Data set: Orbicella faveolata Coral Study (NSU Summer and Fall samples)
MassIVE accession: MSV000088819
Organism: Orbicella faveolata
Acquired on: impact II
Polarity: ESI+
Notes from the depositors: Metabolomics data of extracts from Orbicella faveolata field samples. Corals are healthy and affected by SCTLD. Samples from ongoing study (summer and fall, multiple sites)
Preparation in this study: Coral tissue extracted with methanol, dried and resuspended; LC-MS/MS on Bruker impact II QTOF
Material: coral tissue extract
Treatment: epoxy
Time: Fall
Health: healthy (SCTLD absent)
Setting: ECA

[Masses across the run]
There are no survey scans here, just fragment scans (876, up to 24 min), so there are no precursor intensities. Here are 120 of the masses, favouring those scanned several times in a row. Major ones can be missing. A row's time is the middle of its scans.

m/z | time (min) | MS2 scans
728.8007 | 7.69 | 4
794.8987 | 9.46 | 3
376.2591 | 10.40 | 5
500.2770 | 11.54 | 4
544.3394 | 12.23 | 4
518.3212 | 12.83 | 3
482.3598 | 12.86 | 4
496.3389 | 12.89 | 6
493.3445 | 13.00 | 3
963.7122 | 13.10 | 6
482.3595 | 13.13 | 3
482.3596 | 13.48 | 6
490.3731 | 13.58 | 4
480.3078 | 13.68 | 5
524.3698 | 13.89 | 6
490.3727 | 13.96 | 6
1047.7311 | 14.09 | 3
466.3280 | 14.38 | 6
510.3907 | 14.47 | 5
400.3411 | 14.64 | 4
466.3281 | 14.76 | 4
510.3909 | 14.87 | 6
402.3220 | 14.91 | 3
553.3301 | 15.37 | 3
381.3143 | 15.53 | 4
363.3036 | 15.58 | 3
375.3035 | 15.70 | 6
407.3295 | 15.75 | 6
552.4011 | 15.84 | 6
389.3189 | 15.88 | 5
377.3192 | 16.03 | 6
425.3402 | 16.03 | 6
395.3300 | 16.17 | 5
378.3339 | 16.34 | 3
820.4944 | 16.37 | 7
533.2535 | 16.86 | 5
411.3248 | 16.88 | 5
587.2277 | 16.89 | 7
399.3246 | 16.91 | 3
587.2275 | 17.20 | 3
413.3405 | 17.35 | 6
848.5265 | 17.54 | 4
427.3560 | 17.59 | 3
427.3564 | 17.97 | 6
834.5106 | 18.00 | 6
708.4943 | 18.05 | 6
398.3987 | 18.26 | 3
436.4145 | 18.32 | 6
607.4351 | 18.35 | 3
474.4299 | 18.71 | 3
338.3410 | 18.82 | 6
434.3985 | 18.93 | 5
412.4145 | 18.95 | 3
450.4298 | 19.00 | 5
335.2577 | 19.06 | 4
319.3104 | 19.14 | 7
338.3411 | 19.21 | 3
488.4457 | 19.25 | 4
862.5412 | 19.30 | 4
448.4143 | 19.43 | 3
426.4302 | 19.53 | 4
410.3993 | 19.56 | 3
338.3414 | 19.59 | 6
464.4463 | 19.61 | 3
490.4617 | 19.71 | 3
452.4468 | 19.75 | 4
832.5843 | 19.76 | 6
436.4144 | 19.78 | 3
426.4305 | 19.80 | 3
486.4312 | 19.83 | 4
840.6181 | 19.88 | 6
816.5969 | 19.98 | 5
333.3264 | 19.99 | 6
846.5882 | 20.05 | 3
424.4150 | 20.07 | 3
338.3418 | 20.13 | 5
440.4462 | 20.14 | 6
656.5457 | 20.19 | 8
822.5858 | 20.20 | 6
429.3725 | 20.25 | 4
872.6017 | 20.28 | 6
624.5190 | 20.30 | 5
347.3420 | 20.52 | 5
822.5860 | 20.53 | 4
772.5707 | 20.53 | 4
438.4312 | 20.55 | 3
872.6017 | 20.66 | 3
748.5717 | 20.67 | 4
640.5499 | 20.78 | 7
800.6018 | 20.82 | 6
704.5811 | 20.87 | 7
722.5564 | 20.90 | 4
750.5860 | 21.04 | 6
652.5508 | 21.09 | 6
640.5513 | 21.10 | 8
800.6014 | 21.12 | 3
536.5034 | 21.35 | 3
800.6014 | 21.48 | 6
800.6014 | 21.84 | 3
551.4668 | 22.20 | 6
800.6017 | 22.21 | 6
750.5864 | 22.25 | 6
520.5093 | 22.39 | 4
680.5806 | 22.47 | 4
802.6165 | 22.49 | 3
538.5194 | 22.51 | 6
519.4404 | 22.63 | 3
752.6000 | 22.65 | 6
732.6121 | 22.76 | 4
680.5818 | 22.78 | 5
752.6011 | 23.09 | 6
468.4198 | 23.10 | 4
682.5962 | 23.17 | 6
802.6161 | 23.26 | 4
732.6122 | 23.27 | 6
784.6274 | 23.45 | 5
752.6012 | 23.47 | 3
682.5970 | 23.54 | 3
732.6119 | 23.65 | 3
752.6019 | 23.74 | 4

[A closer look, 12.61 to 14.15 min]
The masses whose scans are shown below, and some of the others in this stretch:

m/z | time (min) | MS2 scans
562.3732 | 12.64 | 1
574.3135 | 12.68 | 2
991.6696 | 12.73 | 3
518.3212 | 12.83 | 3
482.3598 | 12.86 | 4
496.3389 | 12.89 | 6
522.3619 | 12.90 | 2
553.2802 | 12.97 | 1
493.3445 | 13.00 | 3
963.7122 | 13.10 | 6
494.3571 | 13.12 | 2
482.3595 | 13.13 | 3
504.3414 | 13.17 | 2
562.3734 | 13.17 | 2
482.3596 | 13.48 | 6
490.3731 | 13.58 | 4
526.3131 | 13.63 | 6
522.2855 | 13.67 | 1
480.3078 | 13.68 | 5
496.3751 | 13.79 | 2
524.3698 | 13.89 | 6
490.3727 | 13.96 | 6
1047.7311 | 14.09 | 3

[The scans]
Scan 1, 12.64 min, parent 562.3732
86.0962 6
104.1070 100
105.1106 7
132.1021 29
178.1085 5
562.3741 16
Tentatively LDGCC 22:6, CCC=CCC=CCC=CCC=CCC=CCC=CCCC(=O)OCC(O)COC(OCC[N+](C)(C)C)C(=O)[O-] or a related isomer (C32H51NO7, [M+H]+).
Fragment ions:
  86.0962 = C5H12N+
  104.1070 = C5H14NO+
  132.1021 = C6H14NO2+
  562.3741 = precursor

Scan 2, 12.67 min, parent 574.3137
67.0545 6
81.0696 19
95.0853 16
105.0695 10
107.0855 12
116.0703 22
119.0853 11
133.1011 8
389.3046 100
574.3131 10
A weak lead: LPS 22:4, C28H48NO9P, [M+H]+.
Fragment ions:
  67.0545 = C5H7+
  81.0696 = C6H9+
  95.0853 = C7H11+
  105.0695 = C8H9+
  107.0855 = C8H11+
  116.0703 = C5H10NO2+
  119.0853 = C9H11+
  133.1011 = C10H13+
  389.3046 = C25H41O3+
  574.3131 = precursor

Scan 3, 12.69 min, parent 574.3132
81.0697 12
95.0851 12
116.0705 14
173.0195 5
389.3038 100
A weak lead: LPS 22:4, C28H48NO9P, [M+H]+.
Fragment ions:
  81.0697 = C6H9+
  95.0851 = C7H11+
  116.0705 = C5H10NO2+
  173.0195 = C3H10O6P+
  389.3038 = C25H41O3+

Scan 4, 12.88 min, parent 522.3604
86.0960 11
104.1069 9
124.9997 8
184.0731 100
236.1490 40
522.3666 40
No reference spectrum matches. Formula: undetermined. Small ions: 104.1069 C5H14NO+, 86.0960 C5H12N+.

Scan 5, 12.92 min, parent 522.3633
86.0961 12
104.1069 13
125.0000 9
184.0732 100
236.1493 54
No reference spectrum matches. Formula: undetermined. Small ions: 104.1069 C5H14NO+, 86.0961 C5H12N+.

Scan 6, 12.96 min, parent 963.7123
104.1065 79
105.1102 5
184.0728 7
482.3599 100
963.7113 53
Tentative composition C48H105N2O12P2+. Likely class: Glycerophospholipids.
Fragment ions:
  104.1065 = C5H14NO+
  184.0728 = C5H15NO4P+
  482.3599 = C24H53NO6P+
  963.7113 = precursor

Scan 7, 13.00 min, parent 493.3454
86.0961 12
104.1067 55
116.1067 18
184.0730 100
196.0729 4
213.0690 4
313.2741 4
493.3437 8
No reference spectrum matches. Formula: undetermined. Small ions: 116.1067 C6H14NO+, 104.1067 C5H14NO+, 86.0961 C5H12N+.

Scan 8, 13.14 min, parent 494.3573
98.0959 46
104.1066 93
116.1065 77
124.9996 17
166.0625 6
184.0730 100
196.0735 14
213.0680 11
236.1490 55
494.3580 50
Tentative composition C25H53NO6P+. Likely class: Glycerophospholipids.
Fragment ions:
  98.0959 = C6H12N+
  104.1066 = C5H14NO+
  116.1065 = C6H14NO+
  124.9996 = C2H6O4P+
  166.0625 = C5H13NO3P+
  184.0730 = C5H15NO4P+
  196.0735 = C6H15NO4P+
  494.3580 = precursor

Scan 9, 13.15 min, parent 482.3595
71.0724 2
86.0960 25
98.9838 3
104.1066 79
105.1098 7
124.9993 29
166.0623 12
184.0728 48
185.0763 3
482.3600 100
LPC O-16:0, C24H52NO6P, [M+H]+ (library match). (ether lysophosphatidylcholine).
Fragment ions:
  86.0960 = C5H12N+
  98.9838 = H4O4P+
  104.1066 = C5H14NO+
  124.9993 = C2H6O4P+
  166.0623 = C5H13NO3P+
  184.0728 = C5H15NO4P+
  482.3600 = precursor

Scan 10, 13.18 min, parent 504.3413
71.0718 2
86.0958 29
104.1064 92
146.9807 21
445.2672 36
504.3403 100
Comes out with scan 9, and together they fit one molecule, C24H52NO6P, as [M+H]+ there and [M+Na]+ here. A weak lead: LPC O-16:0, C24H52NO6P, [M+Na]+.
Fragment ions:
  86.0958 = C5H12N+
  104.1064 = C5H14NO+
  146.9807 = C2H5NaO4P+
  445.2672 = C21H43NaO6P+ loss of C3H9N
  504.3403 = precursor

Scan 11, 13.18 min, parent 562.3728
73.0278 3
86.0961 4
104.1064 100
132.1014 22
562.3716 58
Tentatively LDGCC 22:6, CCC=CCC=CCC=CCC=CCC=CCC=CCCC(=O)OCC(O)COC(OCC[N+](C)(C)C)C(=O)[O-] or a related isomer (C32H51NO7, [M+H]+). Likely class: Glycerolipids.
Fragment ions:
  104.1064 = C5H14NO+
  132.1014 = C6H14NO2+
  562.3716 = precursor

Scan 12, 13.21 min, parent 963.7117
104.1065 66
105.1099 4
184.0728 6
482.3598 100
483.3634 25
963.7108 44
Comes out with scan 9, and the two masses fit one molecule, C24H52NO6P, as [M+H]+ there and [2M+H]+ here. That would make the ion C48H105N2O12P2+.
Fragment ions:
  104.1065 = C5H14NO+
  184.0728 = C5H15NO4P+
  482.3598 = C24H53NO6P+
  963.7108 = precursor

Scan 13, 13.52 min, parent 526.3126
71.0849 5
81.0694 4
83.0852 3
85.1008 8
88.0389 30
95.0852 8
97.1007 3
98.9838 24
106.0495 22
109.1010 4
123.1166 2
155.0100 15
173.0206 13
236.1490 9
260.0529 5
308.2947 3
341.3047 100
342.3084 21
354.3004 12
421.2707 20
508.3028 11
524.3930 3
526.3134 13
A weak lead: LPS 18:0, C24H48NO9P, [M+H]+.
Fragment ions:
  71.0849 = C5H11+
  85.1008 = C6H13+
  88.0389 = C3H6NO2+
  95.0852 = C7H11+
  98.9838 = H4O4P+
  106.0495 = C3H8NO3+
  109.1010 = C8H13+
  155.0100 = C3H8O5P+
  173.0206 = C3H10O6P+
  236.1490 = C10H22NO5+
  260.0529 = C6H15NO8P+
  341.3047 = C21H41O3+
  354.3004 = C21H40NO3+
  421.2707 = C21H42O6P+
  508.3028 = C24H47NO8P+ loss of H2O
  526.3134 = precursor

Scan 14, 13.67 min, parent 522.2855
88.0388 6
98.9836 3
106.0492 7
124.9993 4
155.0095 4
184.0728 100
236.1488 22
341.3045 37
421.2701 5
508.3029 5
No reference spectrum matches. Formula: undetermined. Small ions: 106.0492 C3H8NO3+, 88.0388 C3H6NO2+.

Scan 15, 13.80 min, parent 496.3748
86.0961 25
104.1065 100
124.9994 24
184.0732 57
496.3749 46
Probably LPC O-17:0, C25H54NO6P, as [M+H]+.
Fragment ions:
  86.0961 = C5H12N+
  104.1065 = C5H14NO+
  124.9994 = C2H6O4P+
  184.0732 = C5H15NO4P+
  496.3749 = precursor

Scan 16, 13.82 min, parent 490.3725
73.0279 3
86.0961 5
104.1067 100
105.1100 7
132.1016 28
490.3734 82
[M+H]+ of C26H51NO7; probably LDGCC 16:0, CCCCCCCCCCCCCCCC(=O)OCC(O)COC(OCC[N+](C)(C)C)C(=O)[O-] or a near isomer.
Fragment ions:
  86.0961 = C5H12N+
  104.1067 = C5H14NO+
  132.1016 = C6H14NO2+
  490.3734 = precursor

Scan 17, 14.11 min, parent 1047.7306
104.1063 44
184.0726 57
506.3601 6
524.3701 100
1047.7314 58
Ion formula C52H109N2O14P2+; adduct and structure open. Likely class: Glycerophospholipids.
Fragment ions:
  104.1063 = C5H14NO+
  184.0726 = C5H15NO4P+
  1047.7314 = precursor

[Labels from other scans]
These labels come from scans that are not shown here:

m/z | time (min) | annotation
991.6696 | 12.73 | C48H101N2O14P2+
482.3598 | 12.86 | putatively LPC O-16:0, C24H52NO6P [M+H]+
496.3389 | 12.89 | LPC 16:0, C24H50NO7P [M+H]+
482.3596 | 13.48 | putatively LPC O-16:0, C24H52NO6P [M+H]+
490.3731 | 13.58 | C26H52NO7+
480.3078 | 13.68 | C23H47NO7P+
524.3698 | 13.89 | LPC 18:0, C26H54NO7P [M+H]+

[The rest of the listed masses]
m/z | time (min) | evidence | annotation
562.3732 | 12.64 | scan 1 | tentatively LDGCC 22:6 or an isomer, C32H51NO7 [M+H]+
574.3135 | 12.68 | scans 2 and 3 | tentatively LPS 22:4, C28H48NO9P [M+H]+
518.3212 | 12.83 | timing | probably [M+Na]+ of the molecule that gives 496.3389 (LPC 16:0)
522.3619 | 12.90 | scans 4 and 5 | unassigned
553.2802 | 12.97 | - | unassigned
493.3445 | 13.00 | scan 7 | unassigned
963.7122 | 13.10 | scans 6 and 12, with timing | probably [2M+H]+ of the molecule that gives 482.3595 (putatively LPC O-16:0)
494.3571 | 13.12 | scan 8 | tentatively C25H53NO6P+
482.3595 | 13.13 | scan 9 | putatively LPC O-16:0, C24H52NO6P [M+H]+
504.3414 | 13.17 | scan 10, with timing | probably [M+Na]+ of the molecule that gives 482.3595 (putatively LPC O-16:0)
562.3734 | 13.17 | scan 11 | tentatively LDGCC 22:6 or an isomer, C32H51NO7 [M+H]+
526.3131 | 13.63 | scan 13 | tentatively LPS 18:0, C24H48NO9P [M+H]+
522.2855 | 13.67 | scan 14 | unassigned
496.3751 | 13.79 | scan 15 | likely LPC O-17:0, C25H54NO6P [M+H]+
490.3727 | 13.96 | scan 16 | likely LDGCC 16:0 or an isomer, C26H51NO7 [M+H]+
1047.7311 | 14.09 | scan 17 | C52H109N2O14P2+

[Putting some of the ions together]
- At 12.89 min, 2 masses probably come from one molecule, LPC 16:0 (C24H50NO7P): 496.3389 [M+H]+ and 518.3212 [M+Na]+.
- At 13.13 min, 3 masses probably come from one molecule, putatively LPC O-16:0 (C24H52NO6P): 482.3595 [M+H]+, 504.3414 [M+Na]+ and 963.7122 [2M+H]+.